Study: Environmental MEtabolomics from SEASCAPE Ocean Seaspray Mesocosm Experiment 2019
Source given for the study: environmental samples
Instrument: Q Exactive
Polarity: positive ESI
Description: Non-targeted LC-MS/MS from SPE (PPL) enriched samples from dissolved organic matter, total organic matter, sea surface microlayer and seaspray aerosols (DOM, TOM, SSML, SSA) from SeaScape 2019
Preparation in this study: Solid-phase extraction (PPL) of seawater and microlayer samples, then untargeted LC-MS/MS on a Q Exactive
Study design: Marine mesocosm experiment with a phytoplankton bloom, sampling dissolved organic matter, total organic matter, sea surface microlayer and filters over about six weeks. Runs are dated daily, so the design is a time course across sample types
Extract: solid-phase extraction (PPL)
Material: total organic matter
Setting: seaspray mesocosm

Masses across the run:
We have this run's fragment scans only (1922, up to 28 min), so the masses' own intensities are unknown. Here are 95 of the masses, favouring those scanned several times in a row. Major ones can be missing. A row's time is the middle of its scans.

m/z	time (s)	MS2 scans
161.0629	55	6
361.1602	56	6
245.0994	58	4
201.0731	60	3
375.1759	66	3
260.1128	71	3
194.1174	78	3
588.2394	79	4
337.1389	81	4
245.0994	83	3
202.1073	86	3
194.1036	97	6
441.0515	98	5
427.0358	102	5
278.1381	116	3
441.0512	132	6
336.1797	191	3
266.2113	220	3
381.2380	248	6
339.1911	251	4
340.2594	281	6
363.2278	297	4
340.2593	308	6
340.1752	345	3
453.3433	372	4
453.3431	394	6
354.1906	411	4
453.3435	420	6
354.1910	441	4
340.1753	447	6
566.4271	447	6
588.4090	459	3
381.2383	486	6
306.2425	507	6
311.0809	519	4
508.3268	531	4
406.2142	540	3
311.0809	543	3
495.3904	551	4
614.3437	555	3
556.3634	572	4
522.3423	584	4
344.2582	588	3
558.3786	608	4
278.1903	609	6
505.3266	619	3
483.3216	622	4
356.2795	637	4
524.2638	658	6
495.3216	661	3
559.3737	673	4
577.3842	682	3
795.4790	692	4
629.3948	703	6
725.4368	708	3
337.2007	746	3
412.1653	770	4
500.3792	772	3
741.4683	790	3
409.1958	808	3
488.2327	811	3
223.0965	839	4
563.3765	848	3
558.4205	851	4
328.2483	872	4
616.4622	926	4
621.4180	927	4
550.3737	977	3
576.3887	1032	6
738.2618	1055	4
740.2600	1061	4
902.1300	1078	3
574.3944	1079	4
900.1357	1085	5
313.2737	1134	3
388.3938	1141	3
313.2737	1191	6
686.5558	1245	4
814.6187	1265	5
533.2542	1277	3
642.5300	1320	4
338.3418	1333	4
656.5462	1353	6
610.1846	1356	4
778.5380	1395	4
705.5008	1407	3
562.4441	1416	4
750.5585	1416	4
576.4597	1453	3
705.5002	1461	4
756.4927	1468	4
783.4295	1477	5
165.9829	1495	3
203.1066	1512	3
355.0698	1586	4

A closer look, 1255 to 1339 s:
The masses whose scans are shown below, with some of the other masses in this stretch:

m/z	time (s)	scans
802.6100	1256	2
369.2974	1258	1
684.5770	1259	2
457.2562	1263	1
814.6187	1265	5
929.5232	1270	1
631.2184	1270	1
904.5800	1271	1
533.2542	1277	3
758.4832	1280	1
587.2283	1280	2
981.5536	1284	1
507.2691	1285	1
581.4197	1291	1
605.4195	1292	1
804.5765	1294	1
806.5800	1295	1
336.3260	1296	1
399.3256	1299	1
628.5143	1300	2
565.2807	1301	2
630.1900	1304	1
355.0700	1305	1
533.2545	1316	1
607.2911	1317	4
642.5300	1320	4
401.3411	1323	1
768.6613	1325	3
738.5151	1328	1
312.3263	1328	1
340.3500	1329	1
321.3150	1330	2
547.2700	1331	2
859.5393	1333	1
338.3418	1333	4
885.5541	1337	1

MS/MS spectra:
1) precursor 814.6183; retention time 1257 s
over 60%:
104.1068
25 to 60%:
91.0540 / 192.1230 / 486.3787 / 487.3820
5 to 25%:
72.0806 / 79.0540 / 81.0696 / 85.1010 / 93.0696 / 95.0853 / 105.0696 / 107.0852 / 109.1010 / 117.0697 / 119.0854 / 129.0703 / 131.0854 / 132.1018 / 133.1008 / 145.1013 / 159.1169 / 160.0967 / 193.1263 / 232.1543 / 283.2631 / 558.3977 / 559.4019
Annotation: Fragments with one fitting formula: 160.0967 C7H14NO3+, 159.1169 C12H15+, 145.1013 C11H13+, 133.1008 C10H13+, 132.1018 C6H14NO2+, 131.0854 C10H11+, 129.0703 C10H9+, 119.0854 C9H11+, 117.0697 C9H9+, 109.1010 C8H13+, 107.0852 C8H11+, 105.0696 C8H9+, 104.1068 C5H14NO+, 95.0853 C7H11+, 93.0696 C7H9+, 91.0540 C7H7+, 85.1010 C6H13+, 81.0696 C6H9+, 79.0540 C6H7+, 72.0806 C4H10N+. Often a marker: 104.1068 (choline), 91.0540 (benzyl or tropylium); isomers are possible.

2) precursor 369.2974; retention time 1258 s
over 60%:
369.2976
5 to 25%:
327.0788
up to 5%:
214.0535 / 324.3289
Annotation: Ion formula C20H42NaO4+; adduct and structure open. This ion alone may not settle the call.

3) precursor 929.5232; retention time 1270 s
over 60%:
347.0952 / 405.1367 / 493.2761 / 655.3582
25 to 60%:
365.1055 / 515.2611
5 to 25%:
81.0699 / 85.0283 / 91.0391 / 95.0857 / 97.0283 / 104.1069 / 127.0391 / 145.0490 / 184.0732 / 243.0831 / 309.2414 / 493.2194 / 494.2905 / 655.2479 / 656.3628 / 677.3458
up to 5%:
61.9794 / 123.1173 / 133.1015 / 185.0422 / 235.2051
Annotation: Fragments with one fitting formula: 127.0391 C6H7O3+, 104.1069 C5H14NO+, 97.0283 C5H5O2+, 95.0857 C7H11+, 91.0391 C3H7O3+, 85.0283 C4H5O2+, 81.0699 C6H9+.

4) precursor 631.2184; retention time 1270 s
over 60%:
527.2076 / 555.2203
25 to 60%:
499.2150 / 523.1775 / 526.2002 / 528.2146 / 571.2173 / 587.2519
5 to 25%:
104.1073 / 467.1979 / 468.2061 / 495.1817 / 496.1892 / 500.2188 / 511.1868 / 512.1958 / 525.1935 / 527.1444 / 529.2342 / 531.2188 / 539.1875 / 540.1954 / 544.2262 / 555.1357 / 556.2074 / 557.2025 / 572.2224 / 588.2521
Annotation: Likely formula C36H30N4O7 ([M+H]+, ion C36H31N4O7+). This scan alone may not settle the call.
Candidates for C36H30N4O7 [M+H]+, with the chance of each:
  C=CC1=C(C(=O)OC)c2cc3[nH]c(cc4nc(c5c6[nH]c(cc1n2)c(C)c6C(=O)C5C(=O)OC)C(C=CC(=O)O)=C4C)c(C)c3C=C, p=0.19
  C=CC1=C(C(=O)OC)c2cc3[nH]c(cc4nc(c5c6[nH]c(cc1n2)c(C)c6C(=O)C5C(=O)O)C(C=CC(=O)OC)=C4C)c(C)c3C=C (in silico), p=0.07
  C=CC1=C(C)C2=CC3=NC(=C4C5=NC(=C(C)C5=C(O)C4C(=O)OC)C=c4[nH]c(c(CC(=O)O)c4C=C)=CC1=N2)C(C=CC(=O)O)=C3C, p=0.03
  other, p=0.71
Annotated peaks:
  526.2002 C35H28NO4+
  512.1958 C33H26N3O3+
  511.1868 C30H27N2O6+
  500.2188 C32H28N4O2+•
  499.2150 C34H29NO3+•
  468.2061 C32H26N3O+
  467.1979 C29H27N2O4+
  104.1073 C5H14NO+

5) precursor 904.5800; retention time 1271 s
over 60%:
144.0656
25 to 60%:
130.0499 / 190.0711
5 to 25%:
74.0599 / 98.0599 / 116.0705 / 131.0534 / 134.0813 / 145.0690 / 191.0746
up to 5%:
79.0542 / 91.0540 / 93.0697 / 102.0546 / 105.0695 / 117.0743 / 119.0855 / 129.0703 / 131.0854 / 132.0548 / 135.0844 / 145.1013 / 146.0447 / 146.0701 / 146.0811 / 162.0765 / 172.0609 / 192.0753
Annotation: Fragments with one fitting formula: 144.0656 C6H10NO3+, 134.0813 C5H12NO3+, 130.0499 C5H8NO3+, 116.0705 C5H10NO2+, 98.0599 C5H8NO+, 74.0599 C3H8NO+.

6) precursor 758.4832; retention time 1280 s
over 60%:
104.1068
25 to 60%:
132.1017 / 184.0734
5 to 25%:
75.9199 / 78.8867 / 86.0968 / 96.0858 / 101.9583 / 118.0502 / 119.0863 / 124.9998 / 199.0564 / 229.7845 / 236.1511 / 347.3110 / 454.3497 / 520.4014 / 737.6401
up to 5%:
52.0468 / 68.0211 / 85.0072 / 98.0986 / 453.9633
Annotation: Fragments with one fitting formula: 132.1017 C6H14NO2+, 118.0502 C4H8NO3+, 104.1068 C5H14NO+, 86.0968 C5H12N+. Often a marker: 104.1068 (choline); isomers are possible.

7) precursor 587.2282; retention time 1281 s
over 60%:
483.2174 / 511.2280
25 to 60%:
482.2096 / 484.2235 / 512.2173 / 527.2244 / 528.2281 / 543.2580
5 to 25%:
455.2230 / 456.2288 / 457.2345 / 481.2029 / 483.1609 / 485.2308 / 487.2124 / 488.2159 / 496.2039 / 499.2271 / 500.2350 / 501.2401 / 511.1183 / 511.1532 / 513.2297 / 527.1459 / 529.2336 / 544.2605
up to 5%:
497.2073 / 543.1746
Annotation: Tentative composition C35H31N4O5+. This scan alone may not settle the call.

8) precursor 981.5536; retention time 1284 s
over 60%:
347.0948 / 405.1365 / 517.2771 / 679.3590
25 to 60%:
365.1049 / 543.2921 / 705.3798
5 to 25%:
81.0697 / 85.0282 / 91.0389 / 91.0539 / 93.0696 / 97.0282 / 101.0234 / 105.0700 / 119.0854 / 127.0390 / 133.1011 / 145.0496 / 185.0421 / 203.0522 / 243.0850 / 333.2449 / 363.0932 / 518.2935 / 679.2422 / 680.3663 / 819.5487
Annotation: Fragments with one fitting formula: 145.0496 C6H9O4+, 133.1011 C10H13+, 127.0390 C6H7O3+, 119.0854 C9H11+, 105.0700 C8H9+, 101.0234 C4H5O3+, 97.0282 C5H5O2+, 93.0696 C7H9+, 91.0539 C7H7+, 91.0389 C3H7O3+, 85.0282 C4H5O2+, 81.0697 C6H9+.

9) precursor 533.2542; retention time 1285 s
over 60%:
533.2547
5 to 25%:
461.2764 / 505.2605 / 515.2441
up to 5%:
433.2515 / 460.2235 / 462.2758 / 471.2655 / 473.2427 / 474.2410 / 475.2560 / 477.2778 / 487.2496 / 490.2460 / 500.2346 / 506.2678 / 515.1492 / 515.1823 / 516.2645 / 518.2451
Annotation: Tentative composition C33H33N4O3+.
Candidates for C33H32N4O3 [M+H]+, with the chance of each:
  C=CC1=C(C)C2=NC1=CC1=NC(=CC3=C(C)C4=C(O)C5(O)C(=O)CCC6C(=C5C4=N3)NC(=C2)C6C)C(CC)=C1C, p=0.12
  C=CC1=C(C)C2=NC1=CC1=NC(=CC3=NC4=C5C6=NC(=C2)C(C)C6CCCC5(O)OC(=O)C4=C3C)C(CC)=C1C (in silico), p=0.03
  other, p=0.85
Annotated peaks:
  533.2547 C33H33N4O3+ (precursor)
  515.2441 C33H31N4O2+ (H2O lost)
  505.2605 C32H33N4O2+ (CO lost)
  487.2496 C32H31N4O+ (CH2O2 lost)

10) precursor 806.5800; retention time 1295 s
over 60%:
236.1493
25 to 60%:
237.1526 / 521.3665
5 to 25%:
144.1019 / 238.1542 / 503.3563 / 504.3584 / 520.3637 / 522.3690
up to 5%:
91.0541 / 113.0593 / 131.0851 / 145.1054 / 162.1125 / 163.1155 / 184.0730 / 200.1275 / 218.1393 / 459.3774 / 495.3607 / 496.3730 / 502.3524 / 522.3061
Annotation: Tentative composition C50H78NO7+.

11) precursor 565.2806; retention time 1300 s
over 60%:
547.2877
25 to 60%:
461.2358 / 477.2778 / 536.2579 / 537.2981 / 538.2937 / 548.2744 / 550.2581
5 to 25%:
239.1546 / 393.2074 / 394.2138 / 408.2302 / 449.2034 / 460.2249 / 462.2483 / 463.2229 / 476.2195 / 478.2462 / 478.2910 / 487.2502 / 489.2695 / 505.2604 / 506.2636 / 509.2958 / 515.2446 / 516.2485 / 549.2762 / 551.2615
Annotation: Likely formula C34H36N4O4 ([M+H]+, ion C34H37N4O4+).

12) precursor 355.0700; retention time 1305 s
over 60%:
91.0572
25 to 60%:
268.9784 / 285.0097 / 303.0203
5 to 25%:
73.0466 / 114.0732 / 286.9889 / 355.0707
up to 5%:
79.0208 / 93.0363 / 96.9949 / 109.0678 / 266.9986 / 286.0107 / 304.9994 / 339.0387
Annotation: Likely siloxane background ion.

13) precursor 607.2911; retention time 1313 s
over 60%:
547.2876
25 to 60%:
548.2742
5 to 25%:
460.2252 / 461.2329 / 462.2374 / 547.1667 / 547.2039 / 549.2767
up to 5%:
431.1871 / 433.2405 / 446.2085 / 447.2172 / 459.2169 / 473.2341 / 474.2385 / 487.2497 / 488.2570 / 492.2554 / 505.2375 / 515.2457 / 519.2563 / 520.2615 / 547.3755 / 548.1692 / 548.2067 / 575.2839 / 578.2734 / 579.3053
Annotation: Likely formula C36H38N4O5 ([M+H]+, ion C36H39N4O5+).

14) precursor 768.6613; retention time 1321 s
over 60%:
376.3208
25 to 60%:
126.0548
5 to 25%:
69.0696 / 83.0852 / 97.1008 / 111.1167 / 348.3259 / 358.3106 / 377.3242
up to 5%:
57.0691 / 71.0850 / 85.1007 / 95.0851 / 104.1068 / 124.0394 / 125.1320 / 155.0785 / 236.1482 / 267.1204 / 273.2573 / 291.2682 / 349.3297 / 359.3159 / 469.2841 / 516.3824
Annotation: Tentative composition C48H86N3O4+.
Annotated peaks:
  376.3208 C24H42NO2+
  358.3106 C24H40NO+
  348.3259 C23H42NO+
  126.0548 C6H8NO2+
  124.0394 C6H6NO2+
  111.1167 C8H15+
  104.1068 C5H14NO+
  97.1008 C7H13+
  83.0852 C6H11+
  69.0696 C5H9+

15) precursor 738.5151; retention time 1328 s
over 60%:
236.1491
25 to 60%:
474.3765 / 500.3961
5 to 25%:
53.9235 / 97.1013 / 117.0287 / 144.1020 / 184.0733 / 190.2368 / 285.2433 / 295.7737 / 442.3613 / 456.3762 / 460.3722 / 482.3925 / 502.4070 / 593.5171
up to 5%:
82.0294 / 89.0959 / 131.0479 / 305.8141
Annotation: Tentative composition C41H72NO10+. This scan alone may not settle the call.
Annotated peaks:
  500.3961 C28H54NO6+
  285.2433 C17H33O3+
  236.1491 C10H22NO5+
  97.1013 C7H13+
  89.0959 C5H13O+

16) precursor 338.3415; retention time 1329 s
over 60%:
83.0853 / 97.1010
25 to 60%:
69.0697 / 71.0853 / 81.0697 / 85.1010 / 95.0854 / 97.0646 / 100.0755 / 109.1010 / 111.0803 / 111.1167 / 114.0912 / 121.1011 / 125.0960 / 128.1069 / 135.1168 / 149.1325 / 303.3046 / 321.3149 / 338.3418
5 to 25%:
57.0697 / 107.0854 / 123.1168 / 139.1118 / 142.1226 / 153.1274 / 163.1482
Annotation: Likely formula C22H43NO ([M+H]+, ion C22H44NO+).
Annotated peaks:
  338.3418 C22H44NO+ (precursor)
  321.3149 C22H41O+ (NH3 lost)
  303.3046 C22H39+ (H2O + NH3 lost)
  163.1482 C12H19+
  153.1274 C10H17O+
  149.1325 C11H17+
  142.1226 C8H16NO+
  139.1118 C9H15O+
  135.1168 C10H15+
  128.1069 C7H14NO+
  125.0960 C8H13O+
  123.1168 C9H15+
  121.1011 C9H13+
  114.0912 C6H12NO+
  111.1167 C8H15+
  111.0803 C7H11O+
  109.1010 C8H13+
  107.0854 C8H11+
  100.0755 C5H10NO+
  97.1010 C7H13+
  97.0646 C6H9O+
  95.0854 C7H11+
  85.1010 C6H13+
  83.0853 C6H11+
  81.0697 C6H9+
  71.0853 C5H11+
  69.0697 C5H9+
  57.0697 C4H9+

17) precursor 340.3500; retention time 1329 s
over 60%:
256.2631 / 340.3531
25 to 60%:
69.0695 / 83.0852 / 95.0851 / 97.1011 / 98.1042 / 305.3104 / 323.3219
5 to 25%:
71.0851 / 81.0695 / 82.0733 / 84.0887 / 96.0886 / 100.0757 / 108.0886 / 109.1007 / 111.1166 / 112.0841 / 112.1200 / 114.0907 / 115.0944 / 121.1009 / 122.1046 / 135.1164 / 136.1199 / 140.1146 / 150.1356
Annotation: Fragments with one fitting formula: 135.1164 C10H15+, 121.1009 C9H13+, 111.1166 C8H15+, 109.1007 C8H13+, 100.0757 C5H10NO+, 97.1011 C7H13+, 95.0851 C7H11+, 83.0852 C6H11+, 81.0695 C6H9+, 71.0851 C5H11+, 69.0695 C5H9+.

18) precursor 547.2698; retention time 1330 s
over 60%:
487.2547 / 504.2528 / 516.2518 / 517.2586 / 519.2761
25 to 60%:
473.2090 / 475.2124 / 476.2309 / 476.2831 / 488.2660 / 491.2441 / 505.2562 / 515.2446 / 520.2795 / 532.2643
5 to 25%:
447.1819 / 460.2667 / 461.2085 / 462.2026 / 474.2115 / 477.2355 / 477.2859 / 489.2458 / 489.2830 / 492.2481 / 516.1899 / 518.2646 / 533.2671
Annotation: Tentative composition C34H35N4O3+.

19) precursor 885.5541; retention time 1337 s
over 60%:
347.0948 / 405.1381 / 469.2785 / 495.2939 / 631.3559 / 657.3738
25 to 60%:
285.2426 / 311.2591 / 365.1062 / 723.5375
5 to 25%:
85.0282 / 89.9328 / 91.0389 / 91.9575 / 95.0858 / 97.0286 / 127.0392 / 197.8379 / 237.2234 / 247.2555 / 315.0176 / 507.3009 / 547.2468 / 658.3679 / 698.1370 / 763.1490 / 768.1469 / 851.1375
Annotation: Fragments with one fitting formula: 127.0392 C6H7O3+, 97.0286 C5H5O2+, 95.0858 C7H11+, 91.0389 C3H7O3+, 85.0282 C4H5O2+.

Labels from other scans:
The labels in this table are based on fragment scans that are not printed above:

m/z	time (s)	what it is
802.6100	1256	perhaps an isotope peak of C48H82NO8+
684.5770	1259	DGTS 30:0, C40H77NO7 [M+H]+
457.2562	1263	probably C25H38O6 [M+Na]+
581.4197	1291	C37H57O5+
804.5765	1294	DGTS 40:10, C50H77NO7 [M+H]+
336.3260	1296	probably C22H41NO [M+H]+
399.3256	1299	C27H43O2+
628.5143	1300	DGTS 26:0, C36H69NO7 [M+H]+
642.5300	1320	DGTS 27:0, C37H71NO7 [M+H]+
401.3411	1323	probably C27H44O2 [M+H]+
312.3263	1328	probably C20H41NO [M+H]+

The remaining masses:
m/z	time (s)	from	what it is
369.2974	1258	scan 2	probably C20H42NaO4+
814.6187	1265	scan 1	unassigned
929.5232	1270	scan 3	unassigned
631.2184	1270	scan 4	probably C36H30N4O7 [M+H]+
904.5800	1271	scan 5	unassigned
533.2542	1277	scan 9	tentatively C33H33N4O3+
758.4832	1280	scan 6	unassigned
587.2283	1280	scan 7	tentatively C35H31N4O5+
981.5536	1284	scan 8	unassigned
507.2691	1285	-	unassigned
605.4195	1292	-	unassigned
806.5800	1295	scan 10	perhaps an isotope peak of C50H78NO7+
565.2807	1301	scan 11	probably C34H36N4O4 [M+H]+
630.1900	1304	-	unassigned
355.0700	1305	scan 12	probably a siloxane background ion
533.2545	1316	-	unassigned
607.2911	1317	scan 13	probably C36H38N4O5 [M+H]+
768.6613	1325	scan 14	tentatively C48H86N3O4+
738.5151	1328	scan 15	tentatively C41H72NO10+
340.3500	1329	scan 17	unassigned
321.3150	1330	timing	probably [M+H-NH3]+ of the molecule that gives 338.3418 (C22H43NO)
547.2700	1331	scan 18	tentatively C34H35N4O3+
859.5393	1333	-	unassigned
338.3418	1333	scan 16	probably C22H43NO [M+H]+
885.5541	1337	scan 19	unassigned

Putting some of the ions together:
- At 1333 s, 2 masses probably come from one molecule, C22H43NO: 338.3418 [M+H]+ and 321.3150 [M+H-NH3]+.